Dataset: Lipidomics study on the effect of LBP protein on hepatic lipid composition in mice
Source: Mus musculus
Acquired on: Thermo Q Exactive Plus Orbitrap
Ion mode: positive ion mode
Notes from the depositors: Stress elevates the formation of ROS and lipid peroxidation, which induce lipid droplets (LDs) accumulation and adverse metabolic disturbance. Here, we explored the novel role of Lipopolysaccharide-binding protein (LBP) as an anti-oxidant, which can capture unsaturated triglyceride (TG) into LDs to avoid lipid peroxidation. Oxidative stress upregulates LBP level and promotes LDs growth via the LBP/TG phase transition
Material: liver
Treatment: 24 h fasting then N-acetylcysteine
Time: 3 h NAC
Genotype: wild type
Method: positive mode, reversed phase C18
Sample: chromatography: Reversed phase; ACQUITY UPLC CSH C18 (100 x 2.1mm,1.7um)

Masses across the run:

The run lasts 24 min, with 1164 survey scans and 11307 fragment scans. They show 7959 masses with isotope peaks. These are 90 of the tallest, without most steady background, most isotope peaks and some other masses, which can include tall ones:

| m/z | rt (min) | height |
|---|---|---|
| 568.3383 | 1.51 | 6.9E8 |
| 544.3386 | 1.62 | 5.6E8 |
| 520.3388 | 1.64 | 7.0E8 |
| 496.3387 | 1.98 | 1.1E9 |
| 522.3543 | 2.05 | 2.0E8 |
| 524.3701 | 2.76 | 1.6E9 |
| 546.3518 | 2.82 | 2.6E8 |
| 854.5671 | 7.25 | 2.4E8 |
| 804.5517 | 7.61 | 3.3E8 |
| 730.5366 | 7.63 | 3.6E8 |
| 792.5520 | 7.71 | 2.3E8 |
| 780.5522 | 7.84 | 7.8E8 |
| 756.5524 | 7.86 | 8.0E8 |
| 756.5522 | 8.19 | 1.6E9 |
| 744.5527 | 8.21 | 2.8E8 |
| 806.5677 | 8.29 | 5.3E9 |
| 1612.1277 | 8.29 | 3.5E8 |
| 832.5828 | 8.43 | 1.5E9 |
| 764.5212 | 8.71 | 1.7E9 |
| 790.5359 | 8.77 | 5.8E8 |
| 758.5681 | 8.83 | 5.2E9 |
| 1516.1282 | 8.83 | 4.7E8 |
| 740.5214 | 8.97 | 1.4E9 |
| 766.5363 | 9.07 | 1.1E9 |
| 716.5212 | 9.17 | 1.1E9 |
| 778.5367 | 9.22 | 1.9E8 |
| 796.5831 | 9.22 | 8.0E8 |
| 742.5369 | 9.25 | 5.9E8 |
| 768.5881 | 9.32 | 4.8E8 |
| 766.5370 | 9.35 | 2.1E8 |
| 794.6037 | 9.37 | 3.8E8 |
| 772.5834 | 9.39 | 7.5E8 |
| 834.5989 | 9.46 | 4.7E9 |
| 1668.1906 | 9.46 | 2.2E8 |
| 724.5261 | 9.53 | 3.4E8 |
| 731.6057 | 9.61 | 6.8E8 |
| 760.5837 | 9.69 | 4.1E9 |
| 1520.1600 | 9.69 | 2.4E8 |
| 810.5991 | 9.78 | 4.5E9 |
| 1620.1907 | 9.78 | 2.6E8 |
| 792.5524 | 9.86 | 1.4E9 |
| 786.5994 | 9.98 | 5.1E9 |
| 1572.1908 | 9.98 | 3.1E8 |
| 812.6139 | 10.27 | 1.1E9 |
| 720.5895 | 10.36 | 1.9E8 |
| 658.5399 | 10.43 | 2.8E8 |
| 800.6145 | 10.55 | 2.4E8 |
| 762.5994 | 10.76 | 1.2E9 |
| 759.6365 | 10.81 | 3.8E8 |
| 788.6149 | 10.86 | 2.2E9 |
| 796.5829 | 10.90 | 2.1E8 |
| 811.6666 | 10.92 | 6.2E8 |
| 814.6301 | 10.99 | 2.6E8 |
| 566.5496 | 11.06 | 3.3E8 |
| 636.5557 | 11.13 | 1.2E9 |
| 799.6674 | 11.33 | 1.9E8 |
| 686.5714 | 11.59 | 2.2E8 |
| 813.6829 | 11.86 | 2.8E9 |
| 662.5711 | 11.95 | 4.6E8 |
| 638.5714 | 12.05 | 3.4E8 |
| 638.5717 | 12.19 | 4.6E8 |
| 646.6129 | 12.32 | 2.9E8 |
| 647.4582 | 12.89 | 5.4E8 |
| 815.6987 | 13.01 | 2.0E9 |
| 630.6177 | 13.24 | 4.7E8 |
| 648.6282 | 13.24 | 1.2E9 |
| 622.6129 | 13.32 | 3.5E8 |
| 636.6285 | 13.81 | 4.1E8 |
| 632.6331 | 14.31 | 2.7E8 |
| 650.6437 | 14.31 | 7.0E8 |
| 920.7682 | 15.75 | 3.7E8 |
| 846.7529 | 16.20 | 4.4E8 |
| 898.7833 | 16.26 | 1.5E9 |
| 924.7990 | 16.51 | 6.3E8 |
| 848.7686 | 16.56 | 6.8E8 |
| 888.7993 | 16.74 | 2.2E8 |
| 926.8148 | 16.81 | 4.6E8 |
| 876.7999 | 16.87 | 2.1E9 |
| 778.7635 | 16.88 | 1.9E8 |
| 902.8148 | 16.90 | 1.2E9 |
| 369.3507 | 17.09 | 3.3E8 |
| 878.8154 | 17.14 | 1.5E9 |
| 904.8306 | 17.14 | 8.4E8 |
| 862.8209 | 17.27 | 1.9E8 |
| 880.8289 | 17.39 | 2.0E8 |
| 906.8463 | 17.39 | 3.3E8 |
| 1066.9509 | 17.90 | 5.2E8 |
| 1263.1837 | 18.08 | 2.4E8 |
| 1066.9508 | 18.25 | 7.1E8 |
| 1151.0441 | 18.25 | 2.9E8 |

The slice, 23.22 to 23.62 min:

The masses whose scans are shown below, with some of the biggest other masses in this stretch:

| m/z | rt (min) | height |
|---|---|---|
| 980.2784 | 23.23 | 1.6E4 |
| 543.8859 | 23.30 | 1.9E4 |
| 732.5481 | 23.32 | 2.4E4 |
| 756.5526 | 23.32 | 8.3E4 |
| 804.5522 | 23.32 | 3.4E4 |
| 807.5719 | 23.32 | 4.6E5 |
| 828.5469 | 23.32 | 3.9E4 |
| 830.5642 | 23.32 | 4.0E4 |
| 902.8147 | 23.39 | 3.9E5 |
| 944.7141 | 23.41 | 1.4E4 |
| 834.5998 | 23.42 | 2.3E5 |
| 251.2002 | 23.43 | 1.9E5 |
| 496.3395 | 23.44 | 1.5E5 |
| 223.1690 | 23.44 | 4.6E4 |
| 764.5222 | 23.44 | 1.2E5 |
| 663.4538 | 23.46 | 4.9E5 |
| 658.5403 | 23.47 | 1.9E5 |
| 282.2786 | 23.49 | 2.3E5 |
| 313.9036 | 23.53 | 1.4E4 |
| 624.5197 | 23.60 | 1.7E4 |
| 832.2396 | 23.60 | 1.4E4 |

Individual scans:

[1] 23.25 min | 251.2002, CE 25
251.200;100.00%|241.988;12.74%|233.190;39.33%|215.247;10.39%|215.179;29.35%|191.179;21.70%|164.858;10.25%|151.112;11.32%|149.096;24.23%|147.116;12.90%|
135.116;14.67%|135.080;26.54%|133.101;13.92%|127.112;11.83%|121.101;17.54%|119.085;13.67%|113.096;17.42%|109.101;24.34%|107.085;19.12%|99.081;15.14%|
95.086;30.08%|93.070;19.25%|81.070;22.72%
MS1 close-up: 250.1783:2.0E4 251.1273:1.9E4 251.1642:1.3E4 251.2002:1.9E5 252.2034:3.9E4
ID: Ion formula C16H27O2+; adduct and structure open.
Peak formulas, by exact mass:
- 81.070: C6H9+
- 93.070: C7H9+
- 95.086: C7H11+
- 99.081: C6H11O+
- 107.085: C8H11+
- 109.101: C8H13+
- 113.096: C7H13O+
- 119.085: C9H11+
- 121.101: C9H13+
- 127.112: C8H15O+
- 133.101: C10H13+
- 135.080: C9H11O+
- 147.116: C11H15+
- 149.096: C10H13O+
- 151.112: C10H15O+
- 191.179: C14H23+ (loss of C2H4O2)
- 233.190: C16H25O+ (loss of H2O)
- 251.200: C16H27O2+ (precursor)

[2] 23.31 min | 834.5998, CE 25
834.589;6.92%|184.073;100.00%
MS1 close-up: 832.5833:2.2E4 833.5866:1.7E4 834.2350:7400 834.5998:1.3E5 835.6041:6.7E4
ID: Lipid: PC 40:6 (C48H84NO8P, [M+H]+).
Peak formulas, by exact mass:
- 184.073: C5H15NO4P+

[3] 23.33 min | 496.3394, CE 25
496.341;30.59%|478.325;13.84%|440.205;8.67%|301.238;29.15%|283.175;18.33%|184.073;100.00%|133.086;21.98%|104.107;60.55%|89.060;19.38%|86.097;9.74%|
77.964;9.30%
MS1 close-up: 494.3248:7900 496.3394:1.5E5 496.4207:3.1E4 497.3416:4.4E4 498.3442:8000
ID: [M+H]+ of LPC 16:0, C24H50NO7P (rule-based lipid annotation).
Peak formulas, by exact mass:
- 86.097: C5H12N+
- 104.107: C5H14NO+
- 184.073: C5H15NO4P+
- 301.238: C17H33O4+
- 496.341: C24H51NO7P+ (precursor)

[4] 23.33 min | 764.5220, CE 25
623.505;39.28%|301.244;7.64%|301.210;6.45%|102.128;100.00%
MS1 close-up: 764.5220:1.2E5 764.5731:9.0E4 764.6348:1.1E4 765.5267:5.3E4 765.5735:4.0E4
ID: [M+H]+ of PE 38:6, C43H74NO8P (rule-based lipid annotation). Only the total of carbons and double bonds is known.
Peak formulas, by exact mass:
- 102.128: C6H16N+
- 623.505: C41H67O4+

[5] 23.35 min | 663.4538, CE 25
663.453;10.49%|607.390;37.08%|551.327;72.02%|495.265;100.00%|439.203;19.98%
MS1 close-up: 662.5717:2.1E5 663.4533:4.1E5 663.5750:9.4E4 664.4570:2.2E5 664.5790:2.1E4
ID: Level 2: Tris(2,4-di-tert-butylphenyl)phosphate | C42H63O4P | [M+H]+ | CC(C)(C)c1ccc(OP(=O)(Oc2ccc(C(C)(C)C)cc2C(C)(C)C)Oc2ccc(C(C)(C)C)cc2C(C)(C)C)c(C(C)(C)C)c1.
Peak formulas, by exact mass:
- 439.203: C26H32O4P+
- 495.265: C30H40O4P+
- 551.327: C34H48O4P+
- 607.390: C38H56O4P+ (loss of C4H8)
- 663.453: C42H64O4P+ (precursor)

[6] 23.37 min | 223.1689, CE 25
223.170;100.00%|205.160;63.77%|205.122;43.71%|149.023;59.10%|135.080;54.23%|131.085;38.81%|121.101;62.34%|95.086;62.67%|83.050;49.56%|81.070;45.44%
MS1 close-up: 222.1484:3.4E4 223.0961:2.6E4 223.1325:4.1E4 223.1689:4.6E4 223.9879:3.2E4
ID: Ion formula C14H23O2+; adduct and structure open.
Peak formulas, by exact mass:
- 81.070: C6H9+
- 83.050: C5H7O+
- 95.086: C7H11+
- 121.101: C9H13+
- 135.080: C9H11O+ (loss of C5H12O)
- 205.160: C14H21O+ (loss of H2O)
- 223.170: C14H23O2+ (precursor)

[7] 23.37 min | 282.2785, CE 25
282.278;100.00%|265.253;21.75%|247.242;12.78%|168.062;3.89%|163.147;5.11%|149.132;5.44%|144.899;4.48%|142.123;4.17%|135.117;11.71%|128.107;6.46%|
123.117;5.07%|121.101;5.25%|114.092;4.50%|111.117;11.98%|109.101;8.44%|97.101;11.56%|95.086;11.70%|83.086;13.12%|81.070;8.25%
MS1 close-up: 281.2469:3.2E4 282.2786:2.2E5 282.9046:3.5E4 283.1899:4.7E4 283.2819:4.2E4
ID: Tentative: FA 18:1 amide (C18H35NO, [M+H]+). Double-bond position and branching are not determined.
Peak formulas, by exact mass:
- 83.086: C6H11+
- 95.086: C7H11+
- 97.101: C7H13+
- 111.117: C8H15+
- 114.092: C6H12NO+
- 135.117: C10H15+
- 149.132: C11H17+
- 247.242: C18H31+ (loss of H2O + NH3)
- 265.253: C18H33O+ (loss of NH3)
- 282.278: C18H36NO+ (precursor)

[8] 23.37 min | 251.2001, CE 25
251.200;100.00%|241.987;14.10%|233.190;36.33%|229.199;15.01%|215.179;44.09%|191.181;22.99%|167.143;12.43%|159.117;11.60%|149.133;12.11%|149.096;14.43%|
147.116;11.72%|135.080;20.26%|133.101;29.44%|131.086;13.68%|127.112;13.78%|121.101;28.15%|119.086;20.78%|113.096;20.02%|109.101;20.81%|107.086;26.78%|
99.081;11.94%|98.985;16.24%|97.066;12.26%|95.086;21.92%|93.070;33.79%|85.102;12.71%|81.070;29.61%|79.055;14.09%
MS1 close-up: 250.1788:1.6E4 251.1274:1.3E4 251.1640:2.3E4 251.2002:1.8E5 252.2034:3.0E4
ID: Ion formula C16H27O2+; adduct and structure open.
Peak formulas, by exact mass:
- 79.055: C6H7+
- 81.070: C6H9+
- 85.102: C6H13+
- 93.070: C7H9+
- 95.086: C7H11+
- 97.066: C6H9O+
- 99.081: C6H11O+
- 107.086: C8H11+
- 109.101: C8H13+
- 113.096: C7H13O+
- 119.086: C9H11+
- 121.101: C9H13+
- 127.112: C8H15O+
- 131.086: C10H11+
- 133.101: C10H13+
- 135.080: C9H11O+
- 149.096: C10H13O+
- 149.133: C11H17+
- 167.143: C11H19O+ (loss of C5H8O)
- 215.179: C16H23+ (loss of 2 H2O)
- 233.190: C16H25O+ (loss of H2O)
- 251.200: C16H27O2+ (precursor)

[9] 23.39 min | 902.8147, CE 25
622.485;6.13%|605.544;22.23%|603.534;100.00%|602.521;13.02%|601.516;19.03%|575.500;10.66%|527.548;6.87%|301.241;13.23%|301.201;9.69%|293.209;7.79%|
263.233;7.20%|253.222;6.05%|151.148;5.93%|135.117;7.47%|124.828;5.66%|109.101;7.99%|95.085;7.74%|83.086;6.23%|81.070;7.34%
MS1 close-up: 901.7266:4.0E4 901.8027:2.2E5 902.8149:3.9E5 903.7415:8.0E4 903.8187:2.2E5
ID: [M+NH4]+ of TG 54:3, C57H104O6 (rule-based lipid annotation).
Peak formulas, by exact mass:
- 81.070: C6H9+
- 83.086: C6H11+
- 95.085: C7H11+
- 109.101: C8H13+
- 135.117: C10H15+
- 151.148: C11H19+
- 301.201: C16H29O5+
- 301.241: C20H31NO+•
- 603.534: C39H71O4+

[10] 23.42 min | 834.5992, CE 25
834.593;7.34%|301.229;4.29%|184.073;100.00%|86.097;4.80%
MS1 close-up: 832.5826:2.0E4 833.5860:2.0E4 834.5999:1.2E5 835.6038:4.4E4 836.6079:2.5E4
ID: Fragments are those of a phosphatidylcholine. Mass fits PC 40:6, C48H84NO8P, as [M+H]+.
Peak formulas, by exact mass:
- 86.097: C5H12N+
- 184.073: C5H15NO4P+
- 834.593: C48H85NO8P+ (precursor)

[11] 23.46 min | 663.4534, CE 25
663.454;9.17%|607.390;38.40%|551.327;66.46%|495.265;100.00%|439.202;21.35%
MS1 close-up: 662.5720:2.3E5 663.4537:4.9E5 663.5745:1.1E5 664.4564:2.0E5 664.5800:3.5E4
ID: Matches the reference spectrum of Tris(2,4-di-tert-butylphenyl)phosphate. Formula C42H63O4P, ion [M+H]+, structure CC(C)(C)c1ccc(OP(=O)(Oc2ccc(C(C)(C)C)cc2C(C)(C)C)Oc2ccc(C(C)(C)C)cc2C(C)(C)C)c(C(C)(C)C)c1.
Peak formulas, by exact mass:
- 439.202: C26H32O4P+
- 495.265: C30H40O4P+
- 551.327: C34H48O4P+
- 607.390: C38H56O4P+ (loss of C4H8)
- 663.454: C42H64O4P+ (precursor)

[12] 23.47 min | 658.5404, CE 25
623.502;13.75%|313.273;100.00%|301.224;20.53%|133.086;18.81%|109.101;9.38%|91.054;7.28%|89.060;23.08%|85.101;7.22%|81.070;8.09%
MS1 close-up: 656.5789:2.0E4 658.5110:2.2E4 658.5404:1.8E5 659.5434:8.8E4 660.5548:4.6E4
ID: Ion formula C41H72NO5+; adduct and structure open.
Peak formulas, by exact mass:
- 81.070: C6H9+
- 85.101: C6H13+
- 91.054: C7H7+
- 109.101: C8H13+
- 313.273: C19H37O3+
- 623.502: C41H67O4+ (loss of H2O + NH3)

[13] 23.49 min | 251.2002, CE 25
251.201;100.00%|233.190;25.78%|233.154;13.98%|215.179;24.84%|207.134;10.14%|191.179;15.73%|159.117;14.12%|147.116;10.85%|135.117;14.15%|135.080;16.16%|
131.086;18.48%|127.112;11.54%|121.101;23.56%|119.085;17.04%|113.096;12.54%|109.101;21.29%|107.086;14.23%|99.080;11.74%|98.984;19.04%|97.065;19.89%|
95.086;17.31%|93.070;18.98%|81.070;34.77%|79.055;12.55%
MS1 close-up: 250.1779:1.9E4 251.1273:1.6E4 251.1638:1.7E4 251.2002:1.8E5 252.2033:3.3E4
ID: Ion formula C16H27O2+; adduct and structure open.
Peak formulas, by exact mass:
- 79.055: C6H7+
- 81.070: C6H9+
- 93.070: C7H9+
- 95.086: C7H11+
- 97.065: C6H9O+
- 99.080: C6H11O+
- 107.086: C8H11+
- 109.101: C8H13+
- 113.096: C7H13O+
- 119.085: C9H11+
- 121.101: C9H13+
- 127.112: C8H15O+
- 131.086: C10H11+
- 135.080: C9H11O+
- 135.117: C10H15+
- 191.179: C14H23+ (loss of C2H4O2)
- 233.190: C16H25O+ (loss of H2O)
- 251.201: C16H27O2+ (precursor)

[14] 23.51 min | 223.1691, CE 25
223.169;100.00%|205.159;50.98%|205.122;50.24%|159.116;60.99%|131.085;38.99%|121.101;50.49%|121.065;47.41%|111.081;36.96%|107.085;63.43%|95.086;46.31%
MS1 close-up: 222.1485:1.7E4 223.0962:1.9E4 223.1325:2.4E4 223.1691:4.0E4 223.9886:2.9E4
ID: Ion formula C14H23O2+; adduct and structure open.
Ranked candidates for C14H22O2 [M+H]+:
- 6,10,10-trimethyl-11-oxatricyclo[7.2.1.01,6]dodecan-3-one, CC1(C)OC23CC(=O)CCC2(C)CCC1C3: 0.11
- CC1(O)CCC2C(=O)CCC3C(C21)C3(C)C: 0.09
- 2-methyl-4-(2-methyl-4-oxocyclohexyl)cyclohexan-1-one, CC1CC(C2CCC(=O)CC2C)CCC1=O: 0.08
- something else: 0.72
Peak formulas, by exact mass:
- 95.086: C7H11+
- 107.085: C8H11+
- 111.081: C7H11O+
- 121.065: C8H9O+
- 121.101: C9H13+
- 205.159: C14H21O+ (loss of H2O)
- 223.169: C14H23O2+ (precursor)

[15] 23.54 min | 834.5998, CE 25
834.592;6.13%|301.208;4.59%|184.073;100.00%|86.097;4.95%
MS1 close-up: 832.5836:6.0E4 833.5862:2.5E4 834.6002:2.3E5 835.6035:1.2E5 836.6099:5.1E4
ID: PC 40:6, C48H84NO8P, [M+H]+; phosphatidylcholine by its class-specific fragments. Only the total of carbons and double bonds is known.
Peak formulas, by exact mass:
- 86.097: C5H12N+
- 184.073: C5H15NO4P+

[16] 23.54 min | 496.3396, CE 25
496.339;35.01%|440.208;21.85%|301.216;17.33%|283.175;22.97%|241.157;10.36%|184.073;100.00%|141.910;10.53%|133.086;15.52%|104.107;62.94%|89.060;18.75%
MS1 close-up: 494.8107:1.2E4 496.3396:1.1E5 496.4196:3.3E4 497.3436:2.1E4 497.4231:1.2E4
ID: lysophosphatidylcholine; LPC 16:0; C24H50NO7P; [M+H]+.
Peak formulas, by exact mass:
- 104.107: C5H14NO+
- 184.073: C5H15NO4P+
- 241.157: C10H26O4P+
- 496.339: C24H51NO7P+ (precursor)

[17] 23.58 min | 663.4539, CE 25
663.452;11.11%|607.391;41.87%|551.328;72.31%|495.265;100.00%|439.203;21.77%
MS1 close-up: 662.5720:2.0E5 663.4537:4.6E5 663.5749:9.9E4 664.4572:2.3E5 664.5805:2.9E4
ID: Neutral formula C42H63O4P ([M+H]+); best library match Tris(2,4-di-tert-butylphenyl)phosphate, SMILES CC(C)(C)c1ccc(OP(=O)(Oc2ccc(C(C)(C)C)cc2C(C)(C)C)Oc2ccc(C(C)(C)C)cc2C(C)(C)C)c(C(C)(C)C)c1.
Peak formulas, by exact mass:
- 439.203: C26H32O4P+
- 495.265: C30H40O4P+
- 551.328: C34H48O4P+
- 607.391: C38H56O4P+ (loss of C4H8)
- 663.452: C42H64O4P+ (precursor)

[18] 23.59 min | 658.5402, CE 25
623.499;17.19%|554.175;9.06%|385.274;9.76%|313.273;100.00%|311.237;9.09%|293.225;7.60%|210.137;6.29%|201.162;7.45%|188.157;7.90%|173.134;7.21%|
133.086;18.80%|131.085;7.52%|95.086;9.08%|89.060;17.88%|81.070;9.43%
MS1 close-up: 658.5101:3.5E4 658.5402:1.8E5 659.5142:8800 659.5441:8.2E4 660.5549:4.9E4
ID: C41H72NO5+; most likely C41H68O5 as [M+NH4]+. No structure assigned.
Peak formulas, by exact mass:
- 81.070: C6H9+
- 95.086: C7H11+
- 131.085: C10H11+
- 311.237: C22H31O+
- 313.273: C19H37O3+
- 385.274: C25H37O3+

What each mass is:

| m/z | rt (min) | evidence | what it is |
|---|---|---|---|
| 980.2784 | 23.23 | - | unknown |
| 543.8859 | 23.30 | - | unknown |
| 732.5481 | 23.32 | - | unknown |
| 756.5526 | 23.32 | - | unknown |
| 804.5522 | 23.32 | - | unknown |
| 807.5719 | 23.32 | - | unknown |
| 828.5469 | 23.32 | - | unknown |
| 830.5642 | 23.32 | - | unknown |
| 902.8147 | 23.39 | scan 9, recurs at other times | TG 54:3, C57H104O6 [M+NH4]+ (perhaps background, or a peak's tail) |
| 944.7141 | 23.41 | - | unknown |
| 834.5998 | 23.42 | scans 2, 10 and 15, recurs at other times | PC 40:6, C48H84NO8P [M+H]+ (perhaps background, or a peak's tail) |
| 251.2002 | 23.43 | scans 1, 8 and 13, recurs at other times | C16H27O2+ (perhaps background, or a peak's tail) |
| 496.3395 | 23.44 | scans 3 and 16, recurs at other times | LPC 16:0, C24H50NO7P [M+H]+ (perhaps background, or a peak's tail) |
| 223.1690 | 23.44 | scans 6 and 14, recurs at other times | C14H23O2+ (perhaps background, or a peak's tail) |
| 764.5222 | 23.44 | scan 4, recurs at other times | PE 38:6, C43H74NO8P [M+H]+ (perhaps background, or a peak's tail) |
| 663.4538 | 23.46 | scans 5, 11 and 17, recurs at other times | putatively Tris(2,4-di-tert-butylphenyl)phosphate, C42H63O4P [M+H]+, usually a lab contaminant (perhaps background, or a peak's tail) |
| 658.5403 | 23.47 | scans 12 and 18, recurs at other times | probably C41H68O5 [M+NH4]+ (perhaps background, or a peak's tail) |
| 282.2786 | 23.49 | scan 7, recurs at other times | tentatively FA 18:1 amide or an isomer, C18H35NO [M+H]+, usually a lab contaminant (perhaps background, or a peak's tail) |
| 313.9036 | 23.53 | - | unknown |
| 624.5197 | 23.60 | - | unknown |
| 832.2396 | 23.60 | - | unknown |